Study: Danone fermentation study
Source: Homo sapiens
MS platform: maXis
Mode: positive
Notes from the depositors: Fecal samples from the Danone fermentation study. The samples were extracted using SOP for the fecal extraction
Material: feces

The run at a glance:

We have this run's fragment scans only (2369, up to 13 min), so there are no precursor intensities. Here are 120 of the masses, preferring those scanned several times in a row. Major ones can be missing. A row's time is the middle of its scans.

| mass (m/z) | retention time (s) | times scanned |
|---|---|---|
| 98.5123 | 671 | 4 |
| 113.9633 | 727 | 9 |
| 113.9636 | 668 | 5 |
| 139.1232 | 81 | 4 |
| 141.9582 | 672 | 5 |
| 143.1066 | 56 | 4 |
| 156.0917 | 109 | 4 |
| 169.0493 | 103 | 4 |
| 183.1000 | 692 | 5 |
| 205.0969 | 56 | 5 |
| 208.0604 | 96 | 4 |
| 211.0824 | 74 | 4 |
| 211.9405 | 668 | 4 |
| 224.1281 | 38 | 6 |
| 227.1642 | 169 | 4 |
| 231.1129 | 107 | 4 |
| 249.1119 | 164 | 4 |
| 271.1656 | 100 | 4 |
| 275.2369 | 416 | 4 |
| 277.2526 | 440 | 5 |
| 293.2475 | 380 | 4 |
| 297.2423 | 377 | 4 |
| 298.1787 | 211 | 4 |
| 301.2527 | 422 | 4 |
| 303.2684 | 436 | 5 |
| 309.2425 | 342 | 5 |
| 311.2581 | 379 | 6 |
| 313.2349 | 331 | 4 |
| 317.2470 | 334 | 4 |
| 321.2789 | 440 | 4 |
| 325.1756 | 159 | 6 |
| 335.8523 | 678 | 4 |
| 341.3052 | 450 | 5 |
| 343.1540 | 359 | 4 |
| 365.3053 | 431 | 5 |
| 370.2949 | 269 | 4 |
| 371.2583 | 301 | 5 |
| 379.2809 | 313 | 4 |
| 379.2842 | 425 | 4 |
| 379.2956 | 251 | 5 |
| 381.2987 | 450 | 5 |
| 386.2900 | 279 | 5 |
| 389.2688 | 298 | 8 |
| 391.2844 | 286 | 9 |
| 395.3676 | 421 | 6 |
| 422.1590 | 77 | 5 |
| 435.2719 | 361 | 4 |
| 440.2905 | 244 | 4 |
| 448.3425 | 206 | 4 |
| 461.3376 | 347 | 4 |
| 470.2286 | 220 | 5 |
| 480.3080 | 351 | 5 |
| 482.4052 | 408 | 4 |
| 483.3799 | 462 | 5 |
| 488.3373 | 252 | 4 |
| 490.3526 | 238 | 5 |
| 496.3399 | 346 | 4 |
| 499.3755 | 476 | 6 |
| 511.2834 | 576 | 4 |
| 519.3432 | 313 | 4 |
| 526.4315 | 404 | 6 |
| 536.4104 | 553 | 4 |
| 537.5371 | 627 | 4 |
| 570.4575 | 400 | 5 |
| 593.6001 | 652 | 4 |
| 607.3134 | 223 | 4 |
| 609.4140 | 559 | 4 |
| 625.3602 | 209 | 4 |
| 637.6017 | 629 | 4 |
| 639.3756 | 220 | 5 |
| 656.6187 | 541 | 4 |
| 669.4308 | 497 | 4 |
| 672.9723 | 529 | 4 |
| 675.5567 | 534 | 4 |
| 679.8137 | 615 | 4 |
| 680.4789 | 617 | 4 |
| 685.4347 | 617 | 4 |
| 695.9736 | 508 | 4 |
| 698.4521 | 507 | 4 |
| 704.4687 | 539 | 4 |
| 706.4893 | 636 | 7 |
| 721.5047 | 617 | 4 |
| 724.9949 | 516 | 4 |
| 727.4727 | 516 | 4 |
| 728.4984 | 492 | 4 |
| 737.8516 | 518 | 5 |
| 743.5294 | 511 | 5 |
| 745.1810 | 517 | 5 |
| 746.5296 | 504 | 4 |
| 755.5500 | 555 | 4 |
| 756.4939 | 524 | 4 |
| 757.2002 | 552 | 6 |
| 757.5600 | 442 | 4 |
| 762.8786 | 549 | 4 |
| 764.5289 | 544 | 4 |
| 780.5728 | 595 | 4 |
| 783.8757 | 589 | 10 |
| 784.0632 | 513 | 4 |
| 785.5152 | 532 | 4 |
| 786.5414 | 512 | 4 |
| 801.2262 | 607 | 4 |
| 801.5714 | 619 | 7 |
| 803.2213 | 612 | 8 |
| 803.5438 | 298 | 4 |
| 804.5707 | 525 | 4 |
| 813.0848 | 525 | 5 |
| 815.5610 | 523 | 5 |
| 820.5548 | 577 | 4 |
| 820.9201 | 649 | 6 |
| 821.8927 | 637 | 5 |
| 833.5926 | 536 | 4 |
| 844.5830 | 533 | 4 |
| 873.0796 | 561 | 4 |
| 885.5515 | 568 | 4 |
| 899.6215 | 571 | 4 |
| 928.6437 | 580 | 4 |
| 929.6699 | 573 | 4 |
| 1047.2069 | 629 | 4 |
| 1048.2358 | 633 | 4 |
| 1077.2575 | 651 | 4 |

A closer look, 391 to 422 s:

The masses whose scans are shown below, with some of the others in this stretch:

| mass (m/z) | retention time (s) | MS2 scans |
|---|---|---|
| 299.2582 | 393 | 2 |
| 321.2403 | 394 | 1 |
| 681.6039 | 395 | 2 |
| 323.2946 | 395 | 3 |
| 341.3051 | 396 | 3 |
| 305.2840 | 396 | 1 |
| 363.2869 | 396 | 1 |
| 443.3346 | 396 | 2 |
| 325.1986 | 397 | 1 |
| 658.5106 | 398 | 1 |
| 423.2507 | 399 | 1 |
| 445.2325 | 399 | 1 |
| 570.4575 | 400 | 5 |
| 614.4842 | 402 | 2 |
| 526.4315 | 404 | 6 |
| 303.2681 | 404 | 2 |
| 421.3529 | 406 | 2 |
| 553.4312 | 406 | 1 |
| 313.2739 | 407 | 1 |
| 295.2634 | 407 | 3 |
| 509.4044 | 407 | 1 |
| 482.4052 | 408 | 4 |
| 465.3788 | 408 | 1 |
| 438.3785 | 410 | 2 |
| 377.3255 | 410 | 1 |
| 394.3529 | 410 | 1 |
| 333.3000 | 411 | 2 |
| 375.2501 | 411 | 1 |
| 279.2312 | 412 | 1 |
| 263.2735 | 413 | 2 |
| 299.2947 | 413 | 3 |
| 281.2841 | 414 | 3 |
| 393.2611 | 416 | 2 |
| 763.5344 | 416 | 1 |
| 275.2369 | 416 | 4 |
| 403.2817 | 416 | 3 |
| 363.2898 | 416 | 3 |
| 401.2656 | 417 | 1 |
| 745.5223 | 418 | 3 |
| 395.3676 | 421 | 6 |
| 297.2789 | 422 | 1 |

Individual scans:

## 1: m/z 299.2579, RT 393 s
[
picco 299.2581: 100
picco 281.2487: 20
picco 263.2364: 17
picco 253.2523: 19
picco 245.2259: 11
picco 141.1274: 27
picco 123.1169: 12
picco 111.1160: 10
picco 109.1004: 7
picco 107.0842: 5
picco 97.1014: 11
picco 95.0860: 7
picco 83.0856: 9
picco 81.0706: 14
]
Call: Likely formula C18H34O3 ([M+H]+, ion C18H35O3+). Likely class: Fatty Acyls.
Annotated peaks: 81.0706 C6H9+; 83.0856 C6H11+; 95.0860 C7H11+; 97.1014 C7H13+; 109.1004 C8H13+; 111.1160 C8H15+; 123.1169 C9H15+; 141.1274 C9H17O+; 245.2259 C18H29+ loss of 3 H2O; 253.2523 C17H33O+ loss of CH2O2; 263.2364 C18H31O+ loss of 2 H2O; 299.2581 C18H35O3+ (precursor)
Structure candidates for C18H34O3 [M+H]+, most likely first: 10-Oxooctadecanoic acid, CCCCCCCCC(=O)CCCCCCCCC(=O)O (0.26); FA 18:1+1O, CCCCCCCCC1OC1CCCCCCCC(=O)O (0.05); something else (0.69)

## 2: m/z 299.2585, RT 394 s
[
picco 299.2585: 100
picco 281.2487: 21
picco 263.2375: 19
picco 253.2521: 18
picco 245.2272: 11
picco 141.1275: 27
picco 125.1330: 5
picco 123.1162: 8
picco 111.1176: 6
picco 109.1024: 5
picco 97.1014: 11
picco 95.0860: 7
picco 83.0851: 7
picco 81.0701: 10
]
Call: Likely formula C18H34O3 ([M+H]+, ion C18H35O3+). Likely class: Fatty Acyls.
Annotated peaks: 81.0701 C6H9+; 83.0851 C6H11+; 95.0860 C7H11+; 97.1014 C7H13+; 111.1176 C8H15+; 123.1162 C9H15+; 125.1330 C9H17+; 141.1275 C9H17O+; 253.2521 C17H33O+ loss of CH2O2; 263.2375 C18H31O+ loss of 2 H2O; 299.2585 C18H35O3+ (precursor)
Structure candidates for C18H34O3 [M+H]+, most likely first: 10-Oxooctadecanoic acid, CCCCCCCCC(=O)CCCCCCCCC(=O)O (0.26); FA 18:1+1O, CCCCCCCCC1OC1CCCCCCCC(=O)O (0.05); something else (0.69)

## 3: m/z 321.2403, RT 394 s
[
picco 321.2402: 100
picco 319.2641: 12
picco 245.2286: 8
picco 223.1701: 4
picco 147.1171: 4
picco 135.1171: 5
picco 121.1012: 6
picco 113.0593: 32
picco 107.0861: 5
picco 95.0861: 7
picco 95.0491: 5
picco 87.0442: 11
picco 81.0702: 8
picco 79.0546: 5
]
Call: Comes out with scan 1, and the two masses fit one molecule, C18H34O3, as [M+H]+ there and [M+Na]+ here. The ion is then C18H34NaO3+.
Annotated peaks: 79.0546 C6H7+; 81.0702 C6H9+; 87.0442 C4H7O2+; 95.0491 C6H7O+; 95.0861 C7H11+; 107.0861 C8H11+; 113.0593 C6H9O2+; 121.1012 C9H13+; 135.1171 C10H15+; 147.1171 C11H15+; 321.2402 C18H34NaO3+ (precursor)
Structure candidates for C18H34O3 [M+Na]+, most likely first: FA 18:1+1O, CCCCCCCCC1OC1CCCCCCCC(=O)O (0.06); something else (0.94)

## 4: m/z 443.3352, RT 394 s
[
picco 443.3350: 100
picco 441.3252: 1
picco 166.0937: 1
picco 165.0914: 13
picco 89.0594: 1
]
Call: Likely formula C23H48O6 ([M+Na]+, ion C23H48NaO6+). Likely class: Organooxygen compounds. Another ion of the same compound would help confirm this.
Annotated peaks: 165.0914 C10H13O2+; 443.3350 C23H48NaO6+ (precursor)

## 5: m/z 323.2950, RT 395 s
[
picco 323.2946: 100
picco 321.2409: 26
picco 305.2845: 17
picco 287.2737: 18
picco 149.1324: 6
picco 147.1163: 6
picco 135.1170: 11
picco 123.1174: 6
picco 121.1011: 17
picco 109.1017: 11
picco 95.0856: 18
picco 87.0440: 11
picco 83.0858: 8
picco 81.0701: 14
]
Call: Ion formula C21H39O2+; adduct and structure open.
Annotated peaks: 81.0701 C6H9+; 83.0858 C6H11+; 87.0440 C4H7O2+; 95.0856 C7H11+; 109.1017 C8H13+; 121.1011 C9H13+; 123.1174 C9H15+; 135.1170 C10H15+; 147.1163 C11H15+; 149.1324 C11H17+; 287.2737 C21H35+ loss of 2 H2O; 305.2845 C21H37O+ loss of H2O; 323.2946 C21H39O2+ (precursor)

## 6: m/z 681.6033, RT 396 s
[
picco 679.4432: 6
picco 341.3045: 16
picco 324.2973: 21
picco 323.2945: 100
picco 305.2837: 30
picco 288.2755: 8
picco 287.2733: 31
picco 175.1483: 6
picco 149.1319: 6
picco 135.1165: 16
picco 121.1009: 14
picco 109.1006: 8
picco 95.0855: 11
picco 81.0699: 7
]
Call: Best ion formula, uncertain: C42H81O6+.
Annotated peaks: 81.0699 C6H9+; 95.0855 C7H11+; 109.1006 C8H13+; 121.1009 C9H13+; 135.1165 C10H15+; 149.1319 C11H17+; 175.1483 C13H19+; 287.2733 C21H35+; 305.2837 C21H37O+; 323.2945 C21H39O2+; 341.3045 C21H41O3+

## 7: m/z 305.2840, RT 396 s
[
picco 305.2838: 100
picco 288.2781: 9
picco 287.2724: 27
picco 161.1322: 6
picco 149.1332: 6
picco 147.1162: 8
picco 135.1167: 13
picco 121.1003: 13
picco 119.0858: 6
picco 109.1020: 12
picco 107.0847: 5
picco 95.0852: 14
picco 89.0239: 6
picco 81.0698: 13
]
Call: Tentatively the lipid FA 21:2 (C21H38O2, [M+H-H2O]+).
Annotated peaks: 81.0698 C6H9+; 95.0852 C7H11+; 107.0847 C8H11+; 109.1020 C8H13+; 119.0858 C9H11+; 121.1003 C9H13+; 135.1167 C10H15+; 147.1162 C11H15+; 149.1332 C11H17+; 161.1322 C12H17+; 287.2724 C21H35+ loss of H2O; 305.2838 C21H37O+ (precursor)

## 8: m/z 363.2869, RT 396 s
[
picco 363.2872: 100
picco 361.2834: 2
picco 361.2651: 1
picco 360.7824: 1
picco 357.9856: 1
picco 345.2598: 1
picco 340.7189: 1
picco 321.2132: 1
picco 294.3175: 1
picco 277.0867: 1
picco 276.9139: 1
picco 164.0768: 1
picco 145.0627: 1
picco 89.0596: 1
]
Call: Ion formula C21H40NaO3+; adduct and structure open. Another ion of the same compound would help confirm this.

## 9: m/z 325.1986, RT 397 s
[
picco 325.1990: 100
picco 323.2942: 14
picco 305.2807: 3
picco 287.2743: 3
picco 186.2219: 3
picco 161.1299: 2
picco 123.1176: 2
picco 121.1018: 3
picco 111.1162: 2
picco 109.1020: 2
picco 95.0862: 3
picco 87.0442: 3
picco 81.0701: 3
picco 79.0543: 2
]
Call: Ion formula C16H30NaO5+; adduct and structure open. Another ion of the same compound would help confirm this.
Annotated peaks: 79.0543 C6H7+; 81.0701 C6H9+; 87.0442 C4H7O2+; 95.0862 C7H11+; 109.1020 C8H13+; 111.1162 C8H15+; 121.1018 C9H13+; 123.1176 C9H15+; 325.1990 C16H30NaO5+ (precursor)

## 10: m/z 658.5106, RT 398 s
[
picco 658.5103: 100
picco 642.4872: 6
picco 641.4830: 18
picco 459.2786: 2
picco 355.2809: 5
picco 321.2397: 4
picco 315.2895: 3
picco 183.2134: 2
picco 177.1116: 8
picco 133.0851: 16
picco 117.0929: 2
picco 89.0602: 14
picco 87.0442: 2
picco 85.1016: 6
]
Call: [M+NH4]+ of C33H68O11; a weak lead is C13-Alcohol-10-ethoxylate, CCCCCCCCCCCCCOCCOCCOCCOCCOCCOCCOCCOCCOCCOCCO or something close to it. Likely class: Organooxygen compounds.
Annotated peaks: 85.1016 C6H13+; 87.0442 C4H7O2+; 89.0602 C4H9O2+; 133.0851 C6H13O3+; 177.1116 C8H17O4+; 315.2895 C19H39O3+; 459.2786 C20H43O11+; 641.4830 C33H69O11+ loss of NH3; 658.5103 C33H72NO11+ (precursor)
Structure candidates for C33H68O11 [M+NH4]+, most likely first: C13-Alcohol-10-ethoxylate, CCCCCCCCCCCCCOCCOCCOCCOCCOCCOCCOCCOCCOCCOCCO (0.40); CC(C)CCCCCCCCCCOCCOCCOCCOCCOCCOCCOCCOCCOCCOCCO (0.07); something else (0.53)

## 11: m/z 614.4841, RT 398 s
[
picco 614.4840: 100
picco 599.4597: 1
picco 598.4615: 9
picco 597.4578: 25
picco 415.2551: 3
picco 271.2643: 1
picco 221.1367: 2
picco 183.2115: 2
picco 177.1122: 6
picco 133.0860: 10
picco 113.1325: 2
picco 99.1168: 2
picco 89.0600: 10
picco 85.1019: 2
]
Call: [M+NH4]+ of C31H64O10; a weak lead is CCCCCCCCCCCCCOCCOCCOCCOCCOCCOCCOCCOCCOCCO or something close to it. Likely class: Organooxygen compounds.
Annotated peaks: 85.1019 C6H13+; 89.0600 C4H9O2+; 99.1168 C7H15+; 113.1325 C8H17+; 133.0860 C6H13O3+; 177.1122 C8H17O4+; 183.2115 C13H27+; 597.4578 C31H65O10+ loss of NH3; 614.4840 C31H68NO10+ (precursor)
Structure candidates for C31H64O10 [M+NH4]+, most likely first: CCCCCCCCCCCCCOCCOCCOCCOCCOCCOCCOCCOCCOCCO (0.37); CC(C)CCCCCCCCCCOCCOCCOCCOCCOCCOCCOCCOCCOCCO (0.06); CCCCCCCCCCC(C)COCCOCCOCCOCCOCCOCCOCCOCCOCCO (0.04); something else (0.53)

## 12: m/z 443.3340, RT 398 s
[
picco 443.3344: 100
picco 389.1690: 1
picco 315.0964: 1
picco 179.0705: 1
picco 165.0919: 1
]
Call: Ion formula C23H48NaO6+; adduct and structure open. Another ion of the same compound would help confirm this.

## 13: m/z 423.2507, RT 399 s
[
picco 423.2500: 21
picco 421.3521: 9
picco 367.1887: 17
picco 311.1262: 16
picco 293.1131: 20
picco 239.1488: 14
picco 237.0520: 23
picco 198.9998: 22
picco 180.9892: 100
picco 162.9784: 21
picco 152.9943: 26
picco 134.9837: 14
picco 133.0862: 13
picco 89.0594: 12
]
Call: [M+H]+ of C20H39O7P, probably dibutyl 2-dibutoxyphosphorylbutanedioate, CCCCOC(=O)CC(C(=O)OCCCC)P(=O)(OCCCC)OCCCC.
Annotated peaks: 89.0594 C4H9O2+; 133.0862 C6H13O3+; 134.9837 C3H4O4P+; 152.9943 C3H6O5P+; 162.9784 C4H4O5P+; 180.9892 C4H6O6P+; 198.9998 C4H8O7P+; 237.0520 C8H14O6P+; 311.1262 C12H24O7P+; 367.1887 C16H32O7P+ loss of C4H8; 423.2500 C20H40O7P+ (precursor)
Structure candidates for C20H39O7P [M+H]+, most likely first: dibutyl 2-dibutoxyphosphorylbutanedioate, CCCCOC(=O)CC(C(=O)OCCCC)P(=O)(OCCCC)OCCCC (0.76); something else (0.24)

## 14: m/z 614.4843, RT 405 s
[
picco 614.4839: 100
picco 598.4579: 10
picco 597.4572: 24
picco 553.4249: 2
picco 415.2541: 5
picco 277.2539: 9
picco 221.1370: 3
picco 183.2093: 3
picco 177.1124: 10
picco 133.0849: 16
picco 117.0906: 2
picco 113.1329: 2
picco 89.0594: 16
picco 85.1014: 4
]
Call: [M+NH4]+ of C31H64O10; a weak lead is CCCCCCCCCCCCCOCCOCCOCCOCCOCCOCCOCCOCCOCCO or something close to it. Likely class: Organooxygen compounds.
Annotated peaks: 85.1014 C6H13+; 89.0594 C4H9O2+; 113.1329 C8H17+; 117.0906 C6H13O2+; 133.0849 C6H13O3+; 177.1124 C8H17O4+; 415.2541 C18H39O10+; 597.4572 C31H65O10+ loss of NH3; 614.4839 C31H68NO10+ (precursor)
Structure candidates for C31H64O10 [M+NH4]+, most likely first: CCCCCCCCCCCCCOCCOCCOCCOCCOCCOCCOCCOCCOCCO (0.37); CC(C)CCCCCCCCCCOCCOCCOCCOCCOCCOCCOCCOCCOCCO (0.06); CCCCCCCCCCC(C)COCCOCCOCCOCCOCCOCCOCCOCCOCCO (0.04); something else (0.53)

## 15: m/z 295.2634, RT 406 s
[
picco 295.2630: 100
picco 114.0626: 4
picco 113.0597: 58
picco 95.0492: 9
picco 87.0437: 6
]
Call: Likely formula C19H34O2 ([M+H]+, ion C19H35O2+).
Annotated peaks: 87.0437 C4H7O2+; 95.0492 C6H7O+; 113.0597 C6H9O2+; 295.2630 C19H35O2+ (precursor)
Structure candidates for C19H34O2 [M+H]+, most likely first: tridecyl (2E,4E)-hexa-2,4-dienoate, CC=CC=CC(=O)OCCCCCCCCCCCCC (0.13); something else (0.87)

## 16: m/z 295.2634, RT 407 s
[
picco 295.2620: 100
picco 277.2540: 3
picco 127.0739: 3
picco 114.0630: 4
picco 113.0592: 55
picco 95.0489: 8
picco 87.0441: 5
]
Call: Likely formula C19H34O2 ([M+H]+, ion C19H35O2+).
Annotated peaks: 87.0441 C4H7O2+; 95.0489 C6H7O+; 113.0592 C6H9O2+; 295.2620 C19H35O2+ (precursor)
Structure candidates for C19H34O2 [M+H]+, most likely first: tridecyl (2E,4E)-hexa-2,4-dienoate, CC=CC=CC(=O)OCCCCCCCCCCCCC (0.13); something else (0.87)

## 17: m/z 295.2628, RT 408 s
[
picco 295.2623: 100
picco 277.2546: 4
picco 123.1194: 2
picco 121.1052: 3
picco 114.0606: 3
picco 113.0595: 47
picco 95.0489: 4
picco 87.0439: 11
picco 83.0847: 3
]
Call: Ion formula C19H35O2+; adduct and structure open.
Annotated peaks: 83.0847 C6H11+; 87.0439 C4H7O2+; 95.0489 C6H7O+; 113.0595 C6H9O2+; 295.2623 C19H35O2+ (precursor)
Structure candidates for C19H34O2 [M+H]+, most likely first: tridecyl (2E,4E)-hexa-2,4-dienoate, CC=CC=CC(=O)OCCCCCCCCCCCCC (0.13); something else (0.87)

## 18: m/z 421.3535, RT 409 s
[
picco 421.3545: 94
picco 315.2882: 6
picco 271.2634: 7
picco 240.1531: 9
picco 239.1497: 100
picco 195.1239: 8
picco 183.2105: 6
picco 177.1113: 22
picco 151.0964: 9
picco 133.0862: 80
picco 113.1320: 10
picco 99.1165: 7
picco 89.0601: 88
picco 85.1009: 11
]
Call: Likely formula C23H48O6 ([M+H]+, ion C23H49O6+). Likely class: Organooxygen compounds.
Annotated peaks: 85.1009 C6H13+; 99.1165 C7H15+; 113.1320 C8H17+; 151.0964 C6H15O4+; 183.2105 C13H27+; 271.2634 C17H35O2+; 315.2882 C19H39O3+; 421.3545 C23H49O6+ (precursor)
Structure candidates for C23H48O6 [M+H]+, most likely first: 2-[2-[2-[2-(2-tridecoxyethoxy)ethoxy]ethoxy]ethoxy]ethanol, CCCCCCCCCCCCCOCCOCCOCCOCCOCCO (0.46); CC(C)CC(C)CC(C)CC(C)COCCOCCOCCOCCOCCO (0.04); CC(C)CC(C)CCCC(C)CCOCCOCCOCCOCCOCCO (0.03); something else (0.47)

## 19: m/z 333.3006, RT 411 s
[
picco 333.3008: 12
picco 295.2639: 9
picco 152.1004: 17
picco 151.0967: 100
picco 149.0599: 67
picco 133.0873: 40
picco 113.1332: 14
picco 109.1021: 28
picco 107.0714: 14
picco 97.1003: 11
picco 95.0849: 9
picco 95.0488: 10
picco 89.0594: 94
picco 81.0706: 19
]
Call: [M+H]+ of C19H40O4; a weak lead is 2-[2-(2-tridecoxyethoxy)ethoxy]ethanol, CCCCCCCCCCCCCOCCOCCOCCO or something close to it. Likely class: Organooxygen compounds.
Annotated peaks: 81.0706 C6H9+; 95.0488 C6H7O+; 95.0849 C7H11+; 97.1003 C7H13+; 113.1332 C8H17+; 151.0967 C6H15O4+; 333.3008 C19H41O4+ (precursor)
Structure candidates for C19H40O4 [M+H]+, most likely first: 2-[2-(2-tridecoxyethoxy)ethoxy]ethanol, CCCCCCCCCCCCCOCCOCCOCCO (0.41); something else (0.59)

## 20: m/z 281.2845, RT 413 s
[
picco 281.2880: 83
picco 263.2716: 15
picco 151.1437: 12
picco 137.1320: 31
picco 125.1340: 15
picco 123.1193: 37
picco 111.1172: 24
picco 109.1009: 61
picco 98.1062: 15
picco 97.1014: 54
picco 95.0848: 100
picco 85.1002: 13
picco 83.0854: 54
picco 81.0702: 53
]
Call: Small ions: 137.1320 C10H17+, 111.1172 C8H15+, 109.1009 C8H13+, 97.1014 C7H13+, 83.0854 C6H11+, 81.0702 C6H9+. No formula scored well. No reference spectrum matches.

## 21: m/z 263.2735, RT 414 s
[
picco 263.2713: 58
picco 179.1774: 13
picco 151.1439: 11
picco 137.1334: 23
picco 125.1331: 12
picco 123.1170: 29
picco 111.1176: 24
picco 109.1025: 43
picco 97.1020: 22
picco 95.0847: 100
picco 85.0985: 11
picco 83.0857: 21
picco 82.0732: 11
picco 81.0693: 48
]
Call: Small ions: 123.1170 C9H15+, 83.0857 C6H11+, 81.0693 C6H9+. No formula scored well. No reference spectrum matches.

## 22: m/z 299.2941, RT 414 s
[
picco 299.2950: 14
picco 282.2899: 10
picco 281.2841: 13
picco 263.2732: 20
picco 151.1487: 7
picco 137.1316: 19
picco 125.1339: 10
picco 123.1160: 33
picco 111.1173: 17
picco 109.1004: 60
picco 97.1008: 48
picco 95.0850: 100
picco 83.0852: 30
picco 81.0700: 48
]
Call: Ion formula C19H39O2+; adduct and structure open.
Annotated peaks: 81.0700 C6H9+; 83.0852 C6H11+; 95.0850 C7H11+; 97.1008 C7H13+; 109.1004 C8H13+; 111.1173 C8H15+; 123.1160 C9H15+; 137.1316 C10H17+; 151.1487 C11H19+; 263.2732 C19H35+ loss of 2 H2O; 281.2841 C19H37O+ loss of H2O; 299.2950 C19H39O2+ (precursor)

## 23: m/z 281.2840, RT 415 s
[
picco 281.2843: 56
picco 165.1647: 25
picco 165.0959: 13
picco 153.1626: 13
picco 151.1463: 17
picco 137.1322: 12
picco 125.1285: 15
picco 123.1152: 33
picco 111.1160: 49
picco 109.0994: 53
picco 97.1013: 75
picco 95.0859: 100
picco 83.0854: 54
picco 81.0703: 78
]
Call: Ion formula C19H37O+; adduct and structure open. This scan alone may not settle the call.
Annotated peaks: 81.0703 C6H9+; 83.0854 C6H11+; 95.0859 C7H11+; 97.1013 C7H13+; 111.1160 C8H15+; 137.1322 C10H17+; 281.2843 C19H37O+ (precursor)

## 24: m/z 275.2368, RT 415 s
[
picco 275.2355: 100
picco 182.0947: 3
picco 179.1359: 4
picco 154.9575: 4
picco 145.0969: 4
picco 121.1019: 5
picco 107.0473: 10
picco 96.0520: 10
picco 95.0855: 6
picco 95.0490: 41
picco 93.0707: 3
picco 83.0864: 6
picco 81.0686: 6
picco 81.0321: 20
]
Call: Likely formula C19H30O ([M+H]+, ion C19H31O+).
Annotated peaks: 83.0864 C6H11+; 93.0707 C7H9+; 95.0490 C6H7O+; 95.0855 C7H11+; 121.1019 C9H13+; 275.2355 C19H31O+ (precursor)
Structure candidates for C19H30O [M+H]+, most likely first: Androstenol, CC12C=CCC1C1CCC3CC(O)CCC3(C)C1CC2 (0.46); CC12CCCC1C1CCC3CC(=O)CCC3(C)C1CC2 (0.07); 7-Oxosteroid, CC12CCCC1C1C(=O)CC3CCCCC3(C)C1CC2 (0.03); something else (0.44)

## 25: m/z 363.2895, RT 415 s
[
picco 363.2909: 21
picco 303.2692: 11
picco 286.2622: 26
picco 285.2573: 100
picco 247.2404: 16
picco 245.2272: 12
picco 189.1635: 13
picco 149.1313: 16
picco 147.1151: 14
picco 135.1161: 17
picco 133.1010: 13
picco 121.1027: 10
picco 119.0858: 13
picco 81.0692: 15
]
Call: Best ion formula, uncertain: C23H39O3+. This scan alone may not settle the call.
Annotated peaks: 81.0692 C6H9+; 119.0858 C9H11+; 133.1010 C10H13+; 135.1161 C10H15+; 189.1635 C14H21+; 285.2573 C21H33+ loss of C2H6O3; 363.2909 C23H39O3+ (precursor)
Structure candidates for C23H38O3 [M+H]+, most likely first: CC(=O)OC1CC2C3CCC4CCCCC4(C)C3CCC2(C)C1C(C)O (0.11); CC(=O)OCCC1(O)CCC2C3CCC4CCCCC4(C)C3CCC21C (0.10); CCC1(O)CCC2C3CCC4CC(OC(C)=O)CCC4(C)C3CCC21C (0.08); something else (0.71)

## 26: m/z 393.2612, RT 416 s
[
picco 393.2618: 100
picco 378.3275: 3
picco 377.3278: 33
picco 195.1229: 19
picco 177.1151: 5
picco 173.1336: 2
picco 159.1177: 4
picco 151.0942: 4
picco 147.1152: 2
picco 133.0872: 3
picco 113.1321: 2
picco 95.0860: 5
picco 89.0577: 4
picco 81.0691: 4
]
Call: Best ion formula, uncertain: C21H38NaO5+. Another ion of the same compound would help confirm this.

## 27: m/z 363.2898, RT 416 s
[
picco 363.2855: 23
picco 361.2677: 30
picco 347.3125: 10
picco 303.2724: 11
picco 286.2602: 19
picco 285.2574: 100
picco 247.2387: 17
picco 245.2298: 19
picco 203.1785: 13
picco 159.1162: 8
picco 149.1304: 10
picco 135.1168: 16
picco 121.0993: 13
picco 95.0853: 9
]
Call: Best ion formula, uncertain: C23H39O3+. This scan alone may not settle the call.
Annotated peaks: 95.0853 C7H11+; 135.1168 C10H15+; 159.1162 C12H15+; 203.1785 C15H23+; 285.2574 C21H33+ loss of C2H6O3; 363.2855 C23H39O3+ (precursor)
Structure candidates for C23H38O3 [M+H]+, most likely first: CC(=O)OC1CC2C3CCC4CCCCC4(C)C3CCC2(C)C1C(C)O (0.11); CC(=O)OCCC1(O)CCC2C3CCC4CCCCC4(C)C3CCC21C (0.10); CCC1(O)CCC2C3CCC4CC(OC(C)=O)CCC4(C)C3CCC21C (0.08); something else (0.71)

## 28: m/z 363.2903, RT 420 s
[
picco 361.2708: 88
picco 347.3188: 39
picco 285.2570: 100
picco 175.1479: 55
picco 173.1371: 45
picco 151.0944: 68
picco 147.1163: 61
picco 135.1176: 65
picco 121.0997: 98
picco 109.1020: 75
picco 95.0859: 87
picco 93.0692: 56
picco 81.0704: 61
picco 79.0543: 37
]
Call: Ion formula C23H39O3+; adduct and structure open.

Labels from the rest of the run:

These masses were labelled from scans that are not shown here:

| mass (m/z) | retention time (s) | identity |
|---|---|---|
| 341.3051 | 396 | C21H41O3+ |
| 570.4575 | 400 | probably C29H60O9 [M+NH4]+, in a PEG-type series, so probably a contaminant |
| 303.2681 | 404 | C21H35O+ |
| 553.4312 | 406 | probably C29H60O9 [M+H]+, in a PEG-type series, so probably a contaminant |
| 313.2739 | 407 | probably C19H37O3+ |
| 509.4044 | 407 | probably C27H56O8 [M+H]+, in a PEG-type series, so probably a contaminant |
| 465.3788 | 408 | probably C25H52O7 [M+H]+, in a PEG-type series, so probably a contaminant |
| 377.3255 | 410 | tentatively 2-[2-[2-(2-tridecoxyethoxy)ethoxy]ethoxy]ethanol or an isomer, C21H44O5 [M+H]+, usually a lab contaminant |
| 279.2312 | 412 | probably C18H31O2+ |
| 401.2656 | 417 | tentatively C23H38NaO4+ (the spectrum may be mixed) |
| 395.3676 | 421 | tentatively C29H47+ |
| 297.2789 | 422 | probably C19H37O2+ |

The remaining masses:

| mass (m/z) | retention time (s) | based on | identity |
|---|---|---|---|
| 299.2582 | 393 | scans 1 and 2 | probably C18H34O3 [M+H]+ |
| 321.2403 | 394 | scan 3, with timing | probably [M+Na]+ of the molecule that gives 299.2582 (C18H34O3) |
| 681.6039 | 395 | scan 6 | tentatively C42H81O6+ |
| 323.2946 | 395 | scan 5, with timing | probably [M+H]+ of the molecule that gives 305.2840 (tentatively FA 21:2) |
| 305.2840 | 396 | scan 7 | tentatively FA 21:2, C21H38O2 [M+H-H2O]+ |
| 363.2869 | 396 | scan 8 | probably C21H40NaO3+ |
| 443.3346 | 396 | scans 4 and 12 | probably C23H48O6 [M+Na]+ |
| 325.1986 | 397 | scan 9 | probably C16H30NaO5+ |
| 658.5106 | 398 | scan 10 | tentatively C13-Alcohol-10-ethoxylate or an isomer, C33H68O11 [M+NH4]+, usually a lab contaminant |
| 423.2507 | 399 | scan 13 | likely dibutyl 2-dibutoxyphosphorylbutanedioate, C20H39O7P [M+H]+, usually a lab contaminant |
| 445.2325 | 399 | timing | probably [M+Na]+ of the molecule that gives 423.2507 (likely dibutyl 2-dibutoxyphosphorylbutanedioate), usually a lab contaminant |
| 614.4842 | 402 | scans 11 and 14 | tentatively CCCCCCCCCCCCCOCCOCCOCCOCCOCCOCCOCCOCCOCCO or an isomer, C31H64O10 [M+NH4]+, usually a lab contaminant |
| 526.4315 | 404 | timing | probably [M+NH4]+ of the molecule that gives 509.4044 (C27H56O8), in a PEG-type series, so probably a contaminant |
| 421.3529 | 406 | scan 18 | probably C23H48O6 [M+H]+, in a PEG-type series, so probably a contaminant |
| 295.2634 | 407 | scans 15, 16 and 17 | probably C19H34O2 [M+H]+ |
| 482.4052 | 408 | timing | probably [M+NH4]+ of the molecule that gives 465.3788 (C25H52O7), in a PEG-type series, so probably a contaminant |
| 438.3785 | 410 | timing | probably [M+NH4]+ of the molecule that gives 421.3529 (C23H48O6), in a PEG-type series, so probably a contaminant |
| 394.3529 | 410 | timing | probably [M+NH4]+ of the molecule that gives 377.3255 (C21H44O5), usually a lab contaminant |
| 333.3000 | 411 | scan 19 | tentatively 2-[2-(2-tridecoxyethoxy)ethoxy]ethanol or an isomer, C19H40O4 [M+H]+, usually a lab contaminant |
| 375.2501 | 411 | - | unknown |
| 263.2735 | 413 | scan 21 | unknown |
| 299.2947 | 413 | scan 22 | C19H39O2+ |
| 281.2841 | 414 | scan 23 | probably C19H37O+ |
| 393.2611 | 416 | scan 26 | tentatively C21H38NaO5+ |
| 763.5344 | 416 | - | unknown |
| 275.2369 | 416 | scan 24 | probably C19H30O [M+H]+ |
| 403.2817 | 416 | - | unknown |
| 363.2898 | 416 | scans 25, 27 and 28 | tentatively C23H39O3+ |
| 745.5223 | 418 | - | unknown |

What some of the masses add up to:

- At 393 s, 2 masses probably come from one molecule, C18H34O3: 299.2582 [M+H]+ and 321.2403 [M+Na]+.
- At 396 s, 2 masses probably come from one molecule, tentatively FA 21:2 (C21H38O2): 305.2840 [M+H-H2O]+ and 323.2946 [M+H]+.
- At 399 s, 2 masses probably come from one molecule, likely dibutyl 2-dibutoxyphosphorylbutanedioate (C20H39O7P), usually a lab contaminant: 423.2507 [M+H]+ and 445.2325 [M+Na]+.
- At 406 s, 2 masses probably come from one molecule, C23H48O6, in a PEG-type series, so probably a contaminant: 421.3529 [M+H]+ and 438.3785 [M+NH4]+.
- At 407 s, 2 masses probably come from one molecule, C27H56O8, in a PEG-type series, so probably a contaminant: 509.4044 [M+H]+ and 526.4315 [M+NH4]+.
- At 408 s, 2 masses probably come from one molecule, C25H52O7, in a PEG-type series, so probably a contaminant: 465.3788 [M+H]+ and 482.4052 [M+NH4]+.
- At 410 s, 2 masses probably come from one molecule, tentatively 2-[2-[2-(2-tridecoxyethoxy)ethoxy]ethoxy]ethanol or an isomer (C21H44O5), usually a lab contaminant: 377.3255 [M+H]+ and 394.3529 [M+NH4]+.